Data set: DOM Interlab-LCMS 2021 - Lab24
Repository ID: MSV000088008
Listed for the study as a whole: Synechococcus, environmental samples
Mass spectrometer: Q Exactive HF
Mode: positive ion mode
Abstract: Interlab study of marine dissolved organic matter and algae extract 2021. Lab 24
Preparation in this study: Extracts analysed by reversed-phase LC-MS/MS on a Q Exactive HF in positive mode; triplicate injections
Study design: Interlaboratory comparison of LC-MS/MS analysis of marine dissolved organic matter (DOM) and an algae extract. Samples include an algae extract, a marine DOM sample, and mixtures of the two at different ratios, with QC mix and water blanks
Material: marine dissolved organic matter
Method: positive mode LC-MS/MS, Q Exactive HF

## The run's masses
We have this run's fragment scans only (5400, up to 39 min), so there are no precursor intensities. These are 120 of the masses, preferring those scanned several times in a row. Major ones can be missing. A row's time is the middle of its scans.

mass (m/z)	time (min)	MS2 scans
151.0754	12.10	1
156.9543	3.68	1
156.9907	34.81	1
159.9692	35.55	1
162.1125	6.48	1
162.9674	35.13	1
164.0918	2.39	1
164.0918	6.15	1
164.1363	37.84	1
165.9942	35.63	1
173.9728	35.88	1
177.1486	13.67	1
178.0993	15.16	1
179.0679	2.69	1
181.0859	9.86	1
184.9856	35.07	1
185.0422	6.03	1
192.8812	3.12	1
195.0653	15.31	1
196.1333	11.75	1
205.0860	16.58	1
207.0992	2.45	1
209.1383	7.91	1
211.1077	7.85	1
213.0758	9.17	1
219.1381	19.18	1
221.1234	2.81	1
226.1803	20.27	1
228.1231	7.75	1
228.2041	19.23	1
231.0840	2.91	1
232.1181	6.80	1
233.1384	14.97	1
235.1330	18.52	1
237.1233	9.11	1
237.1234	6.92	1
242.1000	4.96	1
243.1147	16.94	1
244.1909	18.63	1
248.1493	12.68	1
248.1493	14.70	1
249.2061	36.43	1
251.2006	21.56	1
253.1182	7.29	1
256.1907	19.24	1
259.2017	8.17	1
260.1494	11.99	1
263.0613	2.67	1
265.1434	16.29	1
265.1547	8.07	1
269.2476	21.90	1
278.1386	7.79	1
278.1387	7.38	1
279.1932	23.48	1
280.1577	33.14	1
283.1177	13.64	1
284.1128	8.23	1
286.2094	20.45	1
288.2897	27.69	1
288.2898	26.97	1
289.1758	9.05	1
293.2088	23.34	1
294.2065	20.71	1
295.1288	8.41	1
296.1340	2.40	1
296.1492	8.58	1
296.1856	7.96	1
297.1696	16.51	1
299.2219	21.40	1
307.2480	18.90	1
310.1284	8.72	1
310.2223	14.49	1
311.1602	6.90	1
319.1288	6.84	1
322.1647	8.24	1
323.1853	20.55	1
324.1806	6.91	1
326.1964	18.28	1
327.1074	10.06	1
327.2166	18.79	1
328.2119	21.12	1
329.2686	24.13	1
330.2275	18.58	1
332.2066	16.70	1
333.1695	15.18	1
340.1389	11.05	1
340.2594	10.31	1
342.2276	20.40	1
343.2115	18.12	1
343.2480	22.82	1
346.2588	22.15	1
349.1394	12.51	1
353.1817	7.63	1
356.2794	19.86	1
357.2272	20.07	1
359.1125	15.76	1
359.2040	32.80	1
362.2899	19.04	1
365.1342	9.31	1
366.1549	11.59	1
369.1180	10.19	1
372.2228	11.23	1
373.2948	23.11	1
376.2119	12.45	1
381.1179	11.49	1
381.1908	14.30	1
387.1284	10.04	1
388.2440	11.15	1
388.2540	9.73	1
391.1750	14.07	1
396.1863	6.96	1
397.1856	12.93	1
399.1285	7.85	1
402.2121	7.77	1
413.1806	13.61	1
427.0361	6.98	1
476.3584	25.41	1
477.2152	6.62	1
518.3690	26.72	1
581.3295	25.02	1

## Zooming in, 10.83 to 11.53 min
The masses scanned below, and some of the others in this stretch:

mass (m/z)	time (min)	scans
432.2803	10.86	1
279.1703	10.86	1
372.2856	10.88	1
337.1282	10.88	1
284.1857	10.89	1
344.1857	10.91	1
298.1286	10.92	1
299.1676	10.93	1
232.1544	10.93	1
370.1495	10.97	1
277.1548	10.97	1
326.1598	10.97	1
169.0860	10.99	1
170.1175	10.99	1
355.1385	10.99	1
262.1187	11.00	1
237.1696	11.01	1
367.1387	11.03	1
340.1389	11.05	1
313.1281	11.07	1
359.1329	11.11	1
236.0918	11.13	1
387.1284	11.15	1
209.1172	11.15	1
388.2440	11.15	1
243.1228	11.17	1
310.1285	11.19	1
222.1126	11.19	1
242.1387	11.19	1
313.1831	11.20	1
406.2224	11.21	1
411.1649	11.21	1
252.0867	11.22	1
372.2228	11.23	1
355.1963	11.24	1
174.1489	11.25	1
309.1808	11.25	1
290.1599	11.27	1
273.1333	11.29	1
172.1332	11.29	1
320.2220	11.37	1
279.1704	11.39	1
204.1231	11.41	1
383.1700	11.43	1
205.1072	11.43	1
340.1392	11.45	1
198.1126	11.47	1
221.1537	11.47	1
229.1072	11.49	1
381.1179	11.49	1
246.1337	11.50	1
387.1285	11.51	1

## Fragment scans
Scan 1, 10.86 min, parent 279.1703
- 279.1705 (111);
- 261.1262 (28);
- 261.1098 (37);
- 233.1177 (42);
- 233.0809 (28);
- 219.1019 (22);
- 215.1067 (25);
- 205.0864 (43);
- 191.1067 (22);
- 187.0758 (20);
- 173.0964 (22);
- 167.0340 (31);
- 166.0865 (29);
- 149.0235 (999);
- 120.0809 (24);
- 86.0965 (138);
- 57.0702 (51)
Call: Composition C15H23N2O3+; not identified further. Confidence 0.91.
Assigned peaks: m/z 279.1705 precursor; m/z 233.1177 C14H17O3+ loss of CH6N2; m/z 205.0864 C12H13O3+ loss of C3H10N2; m/z 149.0235 C8H5O3+; m/z 86.0965 C5H12N+; m/z 57.0702 C4H9+

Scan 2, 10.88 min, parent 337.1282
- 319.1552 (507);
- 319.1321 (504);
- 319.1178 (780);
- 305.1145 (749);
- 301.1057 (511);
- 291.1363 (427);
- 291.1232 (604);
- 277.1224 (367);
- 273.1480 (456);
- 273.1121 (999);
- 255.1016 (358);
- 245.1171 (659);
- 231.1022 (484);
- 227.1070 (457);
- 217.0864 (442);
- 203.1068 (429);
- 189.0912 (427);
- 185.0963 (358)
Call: Composition C17H21O7+; not identified further. Confidence 0.99.
Assigned peaks: m/z 319.1178 C17H19O6+ loss of H2O; m/z 291.1232 C16H19O5+ loss of CH2O2; m/z 273.1121 C16H17O4+ loss of CH2O2 + H2O; m/z 255.1016 C16H15O3+; m/z 245.1171 C15H17O3+ loss of C2H4O4; m/z 231.1022 C14H15O3+; m/z 227.1070 C15H15O2+; m/z 217.0864 C13H13O3+; m/z 203.1068 C13H15O2+; m/z 189.0912 C12H13O2+; m/z 185.0963 C13H13O+

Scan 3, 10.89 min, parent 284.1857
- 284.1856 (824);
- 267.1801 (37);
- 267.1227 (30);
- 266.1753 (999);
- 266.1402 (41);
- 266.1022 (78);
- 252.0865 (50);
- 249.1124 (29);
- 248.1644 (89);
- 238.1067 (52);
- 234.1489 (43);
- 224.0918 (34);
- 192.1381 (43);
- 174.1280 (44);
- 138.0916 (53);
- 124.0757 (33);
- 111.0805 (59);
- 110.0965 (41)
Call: Composition C15H26NO4+; not identified further. Confidence 1.00.
Assigned peaks: m/z 284.1856 precursor; m/z 266.1753 C15H24NO3+ loss of H2O; m/z 248.1644 C15H22NO2+ loss of 2 H2O; m/z 234.1489 C14H20NO2+; m/z 192.1381 C12H18NO+ loss of C3H8O3; m/z 174.1280 C12H16N+; m/z 138.0916 C8H12NO+; m/z 111.0805 C7H11O+; m/z 110.0965 C7H12N+

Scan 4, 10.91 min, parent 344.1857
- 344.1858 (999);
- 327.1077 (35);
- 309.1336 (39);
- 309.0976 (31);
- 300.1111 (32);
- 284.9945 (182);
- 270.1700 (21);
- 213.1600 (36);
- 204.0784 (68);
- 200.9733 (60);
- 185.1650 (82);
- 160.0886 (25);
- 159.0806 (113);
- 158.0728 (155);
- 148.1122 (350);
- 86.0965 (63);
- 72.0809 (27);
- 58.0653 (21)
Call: Composition C20H26NO4+; not identified further. Confidence 0.91.
Assigned peaks: m/z 344.1858 precursor; m/z 204.0784 C12H12O3+•; m/z 159.0806 C11H11O+; m/z 158.0728 C11H10O+•; m/z 148.1122 C10H14N+; m/z 86.0965 C5H12N+; m/z 72.0809 C4H10N+; m/z 58.0653 C3H8N+

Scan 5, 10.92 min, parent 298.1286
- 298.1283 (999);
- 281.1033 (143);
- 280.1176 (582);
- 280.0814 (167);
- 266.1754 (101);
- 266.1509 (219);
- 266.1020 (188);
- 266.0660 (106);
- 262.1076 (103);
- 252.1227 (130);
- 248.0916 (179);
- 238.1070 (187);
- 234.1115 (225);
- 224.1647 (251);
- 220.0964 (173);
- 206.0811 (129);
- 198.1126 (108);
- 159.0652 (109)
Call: Composition C14H20NO6+; not identified further. Confidence 0.99.
Assigned peaks: m/z 298.1283 precursor; m/z 280.1176 C14H18NO5+ loss of H2O; m/z 266.1020 C13H16NO5+ loss of CH4O; m/z 262.1076 C14H16NO4+ loss of 2 H2O; m/z 252.1227 C13H18NO4+ loss of CH2O2; m/z 248.0916 C13H14NO4+; m/z 238.1070 C12H16NO4+ loss of C2H4O2; m/z 220.0964 C12H14NO3+ loss of C2H6O3; m/z 206.0811 C11H12NO3+ loss of C3H8O3; m/z 198.1126 C10H16NO3+; m/z 159.0652 C7H11O4+

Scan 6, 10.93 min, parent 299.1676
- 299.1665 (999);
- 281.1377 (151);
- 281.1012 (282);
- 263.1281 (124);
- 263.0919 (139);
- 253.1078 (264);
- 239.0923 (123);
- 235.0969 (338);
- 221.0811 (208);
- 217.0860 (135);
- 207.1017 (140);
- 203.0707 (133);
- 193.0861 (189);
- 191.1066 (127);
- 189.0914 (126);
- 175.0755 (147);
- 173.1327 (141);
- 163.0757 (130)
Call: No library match. Formula: undetermined.

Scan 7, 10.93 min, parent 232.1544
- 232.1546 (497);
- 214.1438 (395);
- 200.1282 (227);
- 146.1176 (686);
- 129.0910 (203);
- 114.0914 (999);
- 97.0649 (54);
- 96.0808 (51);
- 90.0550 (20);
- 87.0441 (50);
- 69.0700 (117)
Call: Composition C11H22NO4+; not identified further. Confidence 1.00. Likely class: Fatty Acyls.
Assigned peaks: m/z 232.1546 precursor; m/z 214.1438 C11H20NO3+ loss of H2O; m/z 200.1282 C10H18NO3+ loss of CH4O; m/z 146.1176 C7H16NO2+ loss of C4H6O2; m/z 129.0910 C7H13O2+; m/z 114.0914 C6H12NO+; m/z 97.0649 C6H9O+; m/z 96.0808 C6H10N+; m/z 87.0441 C4H7O2+; m/z 69.0700 C5H9+

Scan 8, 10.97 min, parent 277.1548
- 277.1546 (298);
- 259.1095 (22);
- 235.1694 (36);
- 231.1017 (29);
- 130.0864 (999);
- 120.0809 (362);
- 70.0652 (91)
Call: Ion C15H21N2O3+, likely [M+H]+ of C15H20N2O3; structure open. Confidence 0.98. Likely class: Carboxylic acids and derivatives.
Assigned peaks: m/z 277.1546 precursor; m/z 130.0864 C6H12NO2+; m/z 120.0809 C8H10N+; m/z 70.0652 C4H8N+
Structure candidates for C15H20N2O3 [M+H]+, most likely first: COC(=O)C1CCCN1C(=O)C(N)Cc1ccccc1 (in silico), p=14%; not listed, p=86%

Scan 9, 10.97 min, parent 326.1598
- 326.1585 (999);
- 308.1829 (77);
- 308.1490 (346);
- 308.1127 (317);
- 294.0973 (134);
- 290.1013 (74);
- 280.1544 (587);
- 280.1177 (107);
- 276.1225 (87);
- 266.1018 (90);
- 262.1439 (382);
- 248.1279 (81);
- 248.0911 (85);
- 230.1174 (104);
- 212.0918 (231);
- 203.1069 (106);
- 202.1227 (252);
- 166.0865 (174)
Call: Ion C16H24NO6+, likely [M+H]+ of C16H23NO6; structure open. Confidence 0.89. Likely class: Carboxylic acids and derivatives.
Assigned peaks: m/z 326.1585 precursor; m/z 308.1490 C16H22NO5+ loss of H2O; m/z 280.1544 C15H22NO4+ loss of CH2O2; m/z 280.1177 C14H18NO5+ loss of C2H6O; m/z 276.1225 C15H18NO4+; m/z 266.1018 C13H16NO5+ loss of C3H8O; m/z 262.1439 C15H20NO3+ loss of CH2O2 + H2O; m/z 248.1279 C14H18NO3+ loss of C2H6O3; m/z 248.0911 C13H14NO4+; m/z 230.1174 C14H16NO2+; m/z 212.0918 C10H14NO4+; m/z 203.1069 C13H15O2+; m/z 202.1227 C13H16NO+; m/z 166.0865 C9H12NO2+
Structure candidates for C16H23NO6 [M+H]+, most likely first: COC(=O)CC1C(C(C)=CC=CC(C)C(=O)O)CNC1C(=O)O (in silico), p=9%; CC(=CC=CC(C)(C)C(=O)O)C1CNC(C(=O)O)C1CC(=O)O, p=6%; COC(=O)C(C)C=CC=C(C)C1CNC(C(=O)O)C1CC(=O)O (in silico), p=3%; not listed, p=82%

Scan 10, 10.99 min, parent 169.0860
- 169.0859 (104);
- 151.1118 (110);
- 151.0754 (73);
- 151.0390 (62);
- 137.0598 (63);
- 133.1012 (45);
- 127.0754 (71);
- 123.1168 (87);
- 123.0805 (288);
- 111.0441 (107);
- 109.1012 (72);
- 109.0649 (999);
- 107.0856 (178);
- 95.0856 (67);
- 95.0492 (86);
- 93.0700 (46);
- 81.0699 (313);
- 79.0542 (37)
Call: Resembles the [M+H-H2O]+ spectrum of Vanylglycol (COc1cc(C(O)CO)ccc1O, m/z 167.0703); the precursor differs by +H2. That gives C9H13O3+. Treat the relationship as a lead only.
Assigned peaks: m/z 169.0859 precursor; m/z 151.0754 C9H11O2+ loss of H2O; m/z 137.0598 C8H9O2+ loss of CH4O; m/z 127.0754 C7H11O2+ loss of C2H2O; m/z 123.0805 C8H11O+ loss of CH2O2; m/z 111.0441 C6H7O2+ loss of C3H6O; m/z 109.0649 C7H9O+ loss of C2H4O2; m/z 107.0856 C8H11+ loss of CH2O3; m/z 95.0856 C7H11+ loss of C2H2O3; m/z 95.0492 C6H7O+ loss of C3H6O2; m/z 93.0700 C7H9+ loss of C2H4O3; m/z 81.0699 C6H9+ loss of C3H4O3; m/z 79.0542 C6H7+ loss of C3H6O3

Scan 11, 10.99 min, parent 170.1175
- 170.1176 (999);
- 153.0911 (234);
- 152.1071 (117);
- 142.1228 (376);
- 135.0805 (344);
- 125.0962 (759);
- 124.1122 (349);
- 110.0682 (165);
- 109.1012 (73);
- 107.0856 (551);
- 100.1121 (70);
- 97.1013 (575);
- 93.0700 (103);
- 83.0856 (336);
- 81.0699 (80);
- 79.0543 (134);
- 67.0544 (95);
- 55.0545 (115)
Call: Composition C9H16NO2+; not identified further. Confidence 1.00.
Assigned peaks: m/z 170.1176 precursor; m/z 153.0911 C9H13O2+ loss of NH3; m/z 152.1071 C9H14NO+ loss of H2O; m/z 142.1228 C8H16NO+ loss of CO; m/z 135.0805 C9H11O+ loss of H2O + NH3; m/z 125.0962 C8H13O+ loss of CH3NO; m/z 124.1122 C8H14N+ loss of CH2O2; m/z 109.1012 C8H13+ loss of CH3NO2; m/z 107.0856 C8H11+ loss of CH5NO2; m/z 100.1121 C6H14N+ loss of C3H2O2; m/z 97.1013 C7H13+ loss of C2H3NO2; m/z 93.0700 C7H9+ loss of C2H7NO2; m/z 83.0856 C6H11+ loss of C3H5NO2; m/z 81.0699 C6H9+ loss of C3H7NO2; m/z 79.0543 C6H7+ loss of C3H9NO2; m/z 67.0544 C5H7+; m/z 55.0545 C4H7+
Structure candidates for C9H17NO3 [M+H-H2O]+, most likely first: 9-amino-9-oxononanoic acid, NC(=O)CCCCCCCC(=O)O, p=10%; not listed, p=90%

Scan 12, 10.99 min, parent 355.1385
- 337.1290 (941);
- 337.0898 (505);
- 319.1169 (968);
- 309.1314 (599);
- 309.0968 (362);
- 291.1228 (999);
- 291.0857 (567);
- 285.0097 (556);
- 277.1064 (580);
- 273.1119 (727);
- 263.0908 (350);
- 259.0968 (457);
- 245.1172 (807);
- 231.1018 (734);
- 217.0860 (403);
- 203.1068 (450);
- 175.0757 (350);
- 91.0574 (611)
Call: Ion C17H23O8+, likely [M+H]+ of C17H22O8; structure open. Confidence 0.93.
Assigned peaks: m/z 337.1290 C17H21O7+ loss of H2O; m/z 319.1169 C17H19O6+ loss of 2 H2O; m/z 309.0968 C15H17O7+ loss of C2H6O; m/z 291.1228 C16H19O5+ loss of CH2O2 + H2O; m/z 291.0857 C15H15O6+; m/z 277.1064 C15H17O5+ loss of C2H6O3; m/z 273.1119 C16H17O4+; m/z 263.0908 C14H15O5+ loss of C3H8O3; m/z 259.0968 C15H15O4+; m/z 245.1172 C15H17O3+; m/z 231.1018 C14H15O3+; m/z 217.0860 C13H13O3+; m/z 203.1068 C13H15O2+; m/z 175.0757 C11H11O2+

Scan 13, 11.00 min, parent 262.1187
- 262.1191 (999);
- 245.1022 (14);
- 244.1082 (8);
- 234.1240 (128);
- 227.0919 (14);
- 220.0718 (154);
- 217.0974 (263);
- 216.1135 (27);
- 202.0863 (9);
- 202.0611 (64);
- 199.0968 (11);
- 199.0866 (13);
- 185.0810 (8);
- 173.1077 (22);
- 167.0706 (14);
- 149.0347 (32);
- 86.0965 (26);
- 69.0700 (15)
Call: Neutral formula C13H15N3O3 ([M+H]+); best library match Imazapyr, SMILES CC(C)C1(C)N=C(c2ncccc2C(=O)O)NC1=O. Isomers are not excluded.
Assigned peaks: m/z 262.1191 precursor; m/z 244.1082 C13H14N3O2+ loss of H2O; m/z 234.1240 C12H16N3O2+ loss of CO; m/z 220.0718 C10H10N3O3+ loss of C3H6; m/z 217.0974 C12H13N2O2+ loss of CH3NO; m/z 216.1135 C12H14N3O+ loss of CH2O2; m/z 202.0611 C10H8N3O2+ loss of C3H8O; m/z 199.0866 C12H11N2O+ loss of CH5NO2; m/z 173.1077 C11H13N2+ loss of C2H3NO3; m/z 149.0347 C7H5N2O2+; m/z 86.0965 C5H12N+; m/z 69.0700 C5H9+

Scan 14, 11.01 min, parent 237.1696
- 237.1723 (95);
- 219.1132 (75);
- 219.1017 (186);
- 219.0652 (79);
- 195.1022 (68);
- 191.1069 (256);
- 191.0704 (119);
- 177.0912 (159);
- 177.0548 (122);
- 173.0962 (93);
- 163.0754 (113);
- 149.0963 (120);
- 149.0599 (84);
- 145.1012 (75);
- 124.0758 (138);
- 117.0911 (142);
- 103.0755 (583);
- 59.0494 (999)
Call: Ion C11H25O5+, likely [M+H]+ of C11H24O5; structure open. Confidence 0.98. Likely class: Organooxygen compounds.
Assigned peaks: m/z 237.1723 precursor; m/z 149.0963 C10H13O+; m/z 117.0911 C6H13O2+; m/z 103.0755 C5H11O2+; m/z 59.0494 C3H7O+

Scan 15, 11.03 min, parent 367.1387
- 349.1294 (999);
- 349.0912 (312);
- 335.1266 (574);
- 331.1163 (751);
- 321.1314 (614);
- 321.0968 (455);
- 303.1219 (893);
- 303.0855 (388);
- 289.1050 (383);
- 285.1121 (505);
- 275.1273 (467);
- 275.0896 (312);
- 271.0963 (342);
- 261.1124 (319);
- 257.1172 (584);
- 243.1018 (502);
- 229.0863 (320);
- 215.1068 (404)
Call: Ion C18H23O8+, likely [M+H]+ of C18H22O8; structure open. Confidence 0.98.
Assigned peaks: m/z 349.1294 C18H21O7+ loss of H2O; m/z 321.0968 C16H17O7+ loss of C2H6O; m/z 285.1121 C17H17O4+; m/z 275.1273 C16H19O4+ loss of C2H4O4; m/z 271.0963 C16H15O4+; m/z 261.1124 C15H17O4+; m/z 257.1172 C16H17O3+; m/z 243.1018 C15H15O3+; m/z 229.0863 C14H13O3+; m/z 215.1068 C14H15O2+

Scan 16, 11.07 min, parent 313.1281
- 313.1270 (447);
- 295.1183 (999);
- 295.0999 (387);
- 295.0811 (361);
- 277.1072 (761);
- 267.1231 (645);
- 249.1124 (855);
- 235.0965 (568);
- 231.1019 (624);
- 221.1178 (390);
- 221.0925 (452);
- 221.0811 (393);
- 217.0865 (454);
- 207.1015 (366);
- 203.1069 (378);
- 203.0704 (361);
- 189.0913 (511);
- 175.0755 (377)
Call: Ion C15H21O7+, likely [M+H]+ of C15H20O7; structure open. Confidence 0.93.
Assigned peaks: m/z 313.1270 precursor; m/z 295.1183 C15H19O6+ loss of H2O; m/z 277.1072 C15H17O5+ loss of 2 H2O; m/z 267.1231 C14H19O5+ loss of CH2O2; m/z 249.1124 C14H17O4+ loss of CH2O2 + H2O; m/z 235.0965 C13H15O4+ loss of C2H6O3; m/z 231.1019 C14H15O3+; m/z 221.1178 C13H17O3+ loss of C2H4O4; m/z 221.0811 C12H13O4+ loss of C3H8O3; m/z 217.0865 C13H13O3+; m/z 207.1015 C12H15O3+; m/z 203.1069 C13H15O2+; m/z 203.0704 C12H11O3+; m/z 189.0913 C12H13O2+; m/z 175.0755 C11H11O2+

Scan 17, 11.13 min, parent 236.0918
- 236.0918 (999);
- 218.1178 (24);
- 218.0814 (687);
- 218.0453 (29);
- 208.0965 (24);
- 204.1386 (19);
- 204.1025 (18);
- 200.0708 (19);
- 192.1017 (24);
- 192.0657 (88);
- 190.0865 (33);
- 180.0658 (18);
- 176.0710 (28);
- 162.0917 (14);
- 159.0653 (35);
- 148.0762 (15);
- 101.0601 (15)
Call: Composition C12H14NO4+; not identified further. Possibly formed in the source. Confidence 1.00.
Assigned peaks: m/z 236.0918 precursor; m/z 218.0814 C12H12NO3+ loss of H2O; m/z 192.0657 C10H10NO3+ loss of C2H4O; m/z 190.0865 C11H12NO2+ loss of CH2O2; m/z 176.0710 C10H10NO2+ loss of C2H4O2; m/z 159.0653 C7H11O4+ loss of C5H3N

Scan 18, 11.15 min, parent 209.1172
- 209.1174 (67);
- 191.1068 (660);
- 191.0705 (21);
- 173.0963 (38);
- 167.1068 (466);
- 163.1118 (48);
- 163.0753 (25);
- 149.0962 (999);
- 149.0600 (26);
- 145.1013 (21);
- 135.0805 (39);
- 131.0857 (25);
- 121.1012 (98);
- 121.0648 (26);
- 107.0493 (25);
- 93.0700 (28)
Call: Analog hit: 3-hydroxy-4,6-nonadienoic acid | CCC=CC=CC(O)CC(=O)O | [M+H-H2O]+ | delta +56.0262 | +C3H4O. That gives C12H17O3+. The link is tentative.
Assigned peaks: m/z 209.1174 precursor; m/z 191.1068 C12H15O2+ loss of H2O; m/z 173.0963 C12H13O+ loss of 2 H2O; m/z 167.1068 C10H15O2+ loss of C2H2O; m/z 163.1118 C11H15O+ loss of CH2O2; m/z 163.0753 C10H11O2+ loss of C2H6O; m/z 149.0962 C10H13O+ loss of C2H4O2; m/z 135.0805 C9H11O+ loss of C3H6O2; m/z 121.0648 C8H9O+ loss of C4H8O2; m/z 107.0493 C7H7O+; m/z 93.0700 C7H9+

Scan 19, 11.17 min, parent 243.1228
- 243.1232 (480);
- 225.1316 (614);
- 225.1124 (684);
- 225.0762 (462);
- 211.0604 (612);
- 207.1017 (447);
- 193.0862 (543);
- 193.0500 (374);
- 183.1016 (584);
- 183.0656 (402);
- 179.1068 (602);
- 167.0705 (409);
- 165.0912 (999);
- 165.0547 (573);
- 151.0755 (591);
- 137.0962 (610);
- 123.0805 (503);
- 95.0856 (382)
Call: Ion C12H19O5+, likely [M+H]+ of C12H18O5; structure open. Confidence 0.83.
Assigned peaks: m/z 243.1232 precursor; m/z 225.1124 C12H17O4+ loss of H2O; m/z 207.1017 C12H15O3+ loss of 2 H2O; m/z 193.0862 C11H13O3+; m/z 183.1016 C10H15O3+ loss of C2H4O2; m/z 183.0656 C9H11O4+ loss of C3H8O; m/z 179.1068 C11H15O2+ loss of CH2O2 + H2O; m/z 167.0705 C9H11O3+ loss of C3H8O2; m/z 165.0912 C10H13O2+ loss of C2H6O3; m/z 165.0547 C9H9O3+; m/z 151.0755 C9H11O2+ loss of C3H8O3; m/z 137.0962 C9H13O+; m/z 123.0805 C8H11O+; m/z 95.0856 C7H11+

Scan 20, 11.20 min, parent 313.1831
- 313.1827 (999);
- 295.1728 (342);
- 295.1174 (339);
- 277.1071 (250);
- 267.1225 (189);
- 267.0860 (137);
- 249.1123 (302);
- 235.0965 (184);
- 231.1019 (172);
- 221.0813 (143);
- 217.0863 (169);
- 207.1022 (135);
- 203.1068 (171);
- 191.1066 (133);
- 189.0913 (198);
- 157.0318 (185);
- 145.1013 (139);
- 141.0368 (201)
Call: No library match. Formula: undetermined. Precursor loses H2O to 295.1728.

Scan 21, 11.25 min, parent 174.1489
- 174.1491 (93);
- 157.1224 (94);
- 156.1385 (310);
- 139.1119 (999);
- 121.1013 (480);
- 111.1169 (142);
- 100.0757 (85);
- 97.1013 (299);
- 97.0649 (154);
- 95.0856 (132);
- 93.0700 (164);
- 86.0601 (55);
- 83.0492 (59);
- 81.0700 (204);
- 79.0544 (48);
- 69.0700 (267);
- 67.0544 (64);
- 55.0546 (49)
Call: Level 3: related to the [M+H]+ ion of Allyl hexanoate, C=CCOC(=O)CCCCC, with +H3N (+17.0265 Da). Ion formula C9H20NO2+. Likely change: ammonia added, most simply the ammonium adduct of the same compound. The formula is firmer than the structure.
Assigned peaks: m/z 174.1491 precursor; m/z 157.1224 C9H17O2+ loss of NH3; m/z 156.1385 C9H18NO+ loss of H2O; m/z 139.1119 C9H15O+ loss of H2O + NH3; m/z 121.1013 C9H13+ loss of 2 H2O + NH3; m/z 111.1169 C8H15+ loss of CH5NO2; m/z 100.0757 C5H10NO+ loss of C4H10O; m/z 97.1013 C7H13+ loss of C2H7NO2; m/z 97.0649 C6H9O+; m/z 95.0856 C7H11+; m/z 93.0700 C7H9+; m/z 86.0601 C4H8NO+ loss of C5H12O; m/z 83.0492 C5H7O+; m/z 81.0700 C6H9+; m/z 79.0544 C6H7+; m/z 69.0700 C5H9+; m/z 67.0544 C5H7+; m/z 55.0546 C4H7+

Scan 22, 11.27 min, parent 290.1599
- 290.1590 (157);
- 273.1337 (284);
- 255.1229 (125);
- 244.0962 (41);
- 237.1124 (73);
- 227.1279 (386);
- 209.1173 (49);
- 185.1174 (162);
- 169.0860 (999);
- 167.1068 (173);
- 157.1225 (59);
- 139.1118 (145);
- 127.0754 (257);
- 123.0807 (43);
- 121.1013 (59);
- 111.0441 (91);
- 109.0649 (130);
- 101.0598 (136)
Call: Ion C13H24NO6+, likely [M+NH4]+ of C13H20O6; structure open. Confidence 0.91.
Assigned peaks: m/z 290.1590 precursor; m/z 273.1337 C13H21O6+ loss of NH3; m/z 255.1229 C13H19O5+ loss of H2O + NH3; m/z 237.1124 C13H17O4+ loss of 2 H2O + NH3; m/z 227.1279 C12H19O4+ loss of CH5NO2; m/z 209.1173 C12H17O3+; m/z 185.1174 C10H17O3+; m/z 169.0860 C9H13O3+; m/z 167.1068 C10H15O2+; m/z 157.1225 C9H17O2+; m/z 139.1118 C9H15O+; m/z 127.0754 C7H11O2+; m/z 123.0807 C8H11O+; m/z 121.1013 C9H13+; m/z 111.0441 C6H7O2+; m/z 109.0649 C7H9O+; m/z 101.0598 C5H9O2+
Structure candidates for C13H20O6 [M+NH4]+, most likely first: 6,8-dioxotridecanedioic acid, O=C(O)CCCCC(=O)CC(=O)CCCCC(=O)O, p=5%; CCC1CC(=O)OC(C)CC(=O)OC(C)CC(=O)O1, p=3%; CC(C)(CC(=O)CC(=O)CC(C)(C)C(=O)O)C(=O)O (in silico), p=3%; not listed, p=89%

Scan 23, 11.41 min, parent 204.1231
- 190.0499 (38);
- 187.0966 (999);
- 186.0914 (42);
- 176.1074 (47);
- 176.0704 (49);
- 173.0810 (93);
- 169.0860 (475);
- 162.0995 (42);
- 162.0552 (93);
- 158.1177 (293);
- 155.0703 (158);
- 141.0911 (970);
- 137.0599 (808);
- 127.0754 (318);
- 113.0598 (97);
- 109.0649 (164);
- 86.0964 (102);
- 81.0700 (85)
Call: Composition C9H18NO4+; not identified further. Confidence 1.00.
Assigned peaks: m/z 187.0966 C9H15O4+ loss of NH3; m/z 173.0810 C8H13O4+ loss of CH5N; m/z 169.0860 C9H13O3+ loss of H2O + NH3; m/z 158.1177 C8H16NO2+ loss of CH2O2; m/z 155.0703 C8H11O3+; m/z 141.0911 C8H13O2+ loss of CH5NO2; m/z 137.0599 C8H9O2+; m/z 127.0754 C7H11O2+ loss of C2H7NO2; m/z 113.0598 C6H9O2+ loss of C3H9NO2; m/z 109.0649 C7H9O+; m/z 81.0700 C6H9+

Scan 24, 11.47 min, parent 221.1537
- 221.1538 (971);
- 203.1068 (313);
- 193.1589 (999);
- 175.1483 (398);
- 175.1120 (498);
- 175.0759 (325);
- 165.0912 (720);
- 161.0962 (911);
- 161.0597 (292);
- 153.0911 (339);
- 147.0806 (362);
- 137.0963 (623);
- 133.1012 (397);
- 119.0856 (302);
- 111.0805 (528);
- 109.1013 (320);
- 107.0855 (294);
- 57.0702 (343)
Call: Composition C14H21O2+; not identified further. Confidence 1.00.
Assigned peaks: m/z 221.1538 precursor; m/z 193.1589 C13H21O+ loss of CO; m/z 175.1483 C13H19+ loss of CH2O2; m/z 175.1120 C12H15O+ loss of C2H6O; m/z 165.0912 C10H13O2+ loss of C4H8; m/z 161.0962 C11H13O+ loss of C3H8O; m/z 153.0911 C9H13O2+ loss of C5H8; m/z 147.0806 C10H11O+ loss of C4H10O; m/z 137.0963 C9H13O+ loss of C5H8O; m/z 133.1012 C10H13+ loss of C4H8O2; m/z 119.0856 C9H11+; m/z 111.0805 C7H11O+; m/z 109.1013 C8H13+; m/z 107.0855 C8H11+; m/z 57.0702 C4H9+

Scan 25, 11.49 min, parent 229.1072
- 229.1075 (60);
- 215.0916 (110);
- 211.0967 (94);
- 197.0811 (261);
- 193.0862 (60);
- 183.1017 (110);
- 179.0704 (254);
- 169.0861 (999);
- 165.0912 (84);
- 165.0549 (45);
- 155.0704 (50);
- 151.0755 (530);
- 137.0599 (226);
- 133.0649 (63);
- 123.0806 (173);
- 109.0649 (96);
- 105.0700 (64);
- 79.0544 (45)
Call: Composition C11H17O5+; not identified further. Confidence 1.00.
Assigned peaks: m/z 229.1075 precursor; m/z 215.0916 C10H15O5+ loss of CH2; m/z 211.0967 C11H15O4+ loss of H2O; m/z 197.0811 C10H13O4+ loss of CH4O; m/z 193.0862 C11H13O3+ loss of 2 H2O; m/z 183.1017 C10H15O3+ loss of CH2O2; m/z 179.0704 C10H11O3+; m/z 169.0861 C9H13O3+ loss of C2H4O2; m/z 165.0912 C10H13O2+ loss of CH2O2 + H2O; m/z 165.0549 C9H9O3+; m/z 155.0704 C8H11O3+ loss of C3H6O2; m/z 151.0755 C9H11O2+ loss of C2H6O3; m/z 137.0599 C8H9O2+ loss of C3H8O3; m/z 133.0649 C9H9O+; m/z 123.0806 C8H11O+; m/z 109.0649 C7H9O+; m/z 105.0700 C8H9+; m/z 79.0544 C6H7+

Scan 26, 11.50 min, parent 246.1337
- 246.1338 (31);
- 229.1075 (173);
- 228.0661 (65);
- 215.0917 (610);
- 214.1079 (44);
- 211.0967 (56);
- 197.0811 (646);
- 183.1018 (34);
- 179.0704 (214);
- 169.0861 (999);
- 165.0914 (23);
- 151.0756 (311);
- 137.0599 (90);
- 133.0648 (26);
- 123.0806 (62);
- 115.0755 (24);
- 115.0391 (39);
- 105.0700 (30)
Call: Composition C11H20NO5+; not identified further. Confidence 1.00.
Assigned peaks: m/z 246.1338 precursor; m/z 229.1075 C11H17O5+ loss of NH3; m/z 215.0917 C10H15O5+ loss of CH5N; m/z 214.1079 C10H16NO4+ loss of CH4O; m/z 211.0967 C11H15O4+ loss of H2O + NH3; m/z 197.0811 C10H13O4+; m/z 179.0704 C10H11O3+; m/z 169.0861 C9H13O3+ loss of C2H7NO2; m/z 151.0756 C9H11O2+; m/z 137.0599 C8H9O2+; m/z 123.0806 C8H11O+

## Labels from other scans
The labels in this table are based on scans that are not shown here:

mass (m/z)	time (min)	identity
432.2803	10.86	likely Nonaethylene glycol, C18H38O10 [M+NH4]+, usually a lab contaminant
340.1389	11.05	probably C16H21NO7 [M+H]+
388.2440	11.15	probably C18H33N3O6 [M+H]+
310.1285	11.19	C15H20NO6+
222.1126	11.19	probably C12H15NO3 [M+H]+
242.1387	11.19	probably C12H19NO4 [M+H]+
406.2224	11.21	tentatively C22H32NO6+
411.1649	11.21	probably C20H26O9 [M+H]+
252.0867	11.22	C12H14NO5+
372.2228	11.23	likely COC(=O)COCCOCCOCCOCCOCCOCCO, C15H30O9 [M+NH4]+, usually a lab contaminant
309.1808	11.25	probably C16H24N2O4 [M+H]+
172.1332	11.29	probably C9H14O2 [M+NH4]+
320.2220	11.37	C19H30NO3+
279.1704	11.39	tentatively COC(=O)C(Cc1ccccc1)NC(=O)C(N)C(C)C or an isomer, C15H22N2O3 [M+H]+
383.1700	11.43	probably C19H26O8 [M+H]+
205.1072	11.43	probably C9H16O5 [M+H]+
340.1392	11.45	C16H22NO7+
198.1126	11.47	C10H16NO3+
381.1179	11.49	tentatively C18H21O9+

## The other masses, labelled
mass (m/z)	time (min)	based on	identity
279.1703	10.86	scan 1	C15H23N2O3+
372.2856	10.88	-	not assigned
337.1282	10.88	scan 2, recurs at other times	C17H21O7+ (perhaps background, or a peak's tail)
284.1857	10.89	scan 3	C15H26NO4+
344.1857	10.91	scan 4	C20H26NO4+
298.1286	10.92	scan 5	C14H20NO6+
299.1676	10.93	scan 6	not assigned
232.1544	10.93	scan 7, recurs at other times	C11H22NO4+ (perhaps background, or a peak's tail)
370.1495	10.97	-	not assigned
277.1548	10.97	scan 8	probably C15H20N2O3 [M+H]+
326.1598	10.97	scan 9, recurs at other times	probably C16H23NO6 [M+H]+ (perhaps background, or a peak's tail)
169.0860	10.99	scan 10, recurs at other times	C9H13O3+ (perhaps background, or a peak's tail)
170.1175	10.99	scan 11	C9H16NO2+
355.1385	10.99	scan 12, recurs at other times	probably C17H22O8 [M+H]+ (perhaps background, or a peak's tail)
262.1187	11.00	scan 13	putatively Imazapyr, C13H15N3O3 [M+H]+
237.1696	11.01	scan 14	probably C11H24O5 [M+H]+
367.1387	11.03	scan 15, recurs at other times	probably C18H22O8 [M+H]+ (perhaps background, or a peak's tail)
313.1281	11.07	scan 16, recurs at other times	probably C15H20O7 [M+H]+ (perhaps background, or a peak's tail)
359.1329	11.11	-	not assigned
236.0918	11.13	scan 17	C12H14NO4+
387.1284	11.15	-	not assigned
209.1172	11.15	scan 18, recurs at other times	C12H17O3+ (perhaps background, or a peak's tail)
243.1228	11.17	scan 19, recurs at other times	probably C12H18O5 [M+H]+ (perhaps background, or a peak's tail)
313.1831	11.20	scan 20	not assigned
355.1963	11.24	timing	probably [M+H]+ of the molecule that gives 372.2228 (likely COC(=O)COCCOCCOCCOCCOCCOCCO), usually a lab contaminant
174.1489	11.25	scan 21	C9H20NO2+
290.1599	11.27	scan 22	probably C13H20O6 [M+NH4]+
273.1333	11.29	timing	probably [M+H]+ of the molecule that gives 290.1599 (C13H20O6)
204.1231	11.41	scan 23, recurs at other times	C9H18NO4+ (perhaps background, or a peak's tail)
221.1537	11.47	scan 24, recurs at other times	C14H21O2+ (perhaps background, or a peak's tail)
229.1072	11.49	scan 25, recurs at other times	C11H17O5+ (perhaps background, or a peak's tail)
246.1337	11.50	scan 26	C11H20NO5+
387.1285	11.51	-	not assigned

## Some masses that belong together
- At 11.23 min, 2 masses probably come from one molecule, likely COC(=O)COCCOCCOCCOCCOCCOCCO (C15H30O9), usually a lab contaminant: 372.2228 [M+NH4]+ and 355.1963 [M+H]+.
- At 11.27 min, 2 masses probably come from one molecule, C13H20O6: 290.1599 [M+NH4]+ and 273.1333 [M+H]+.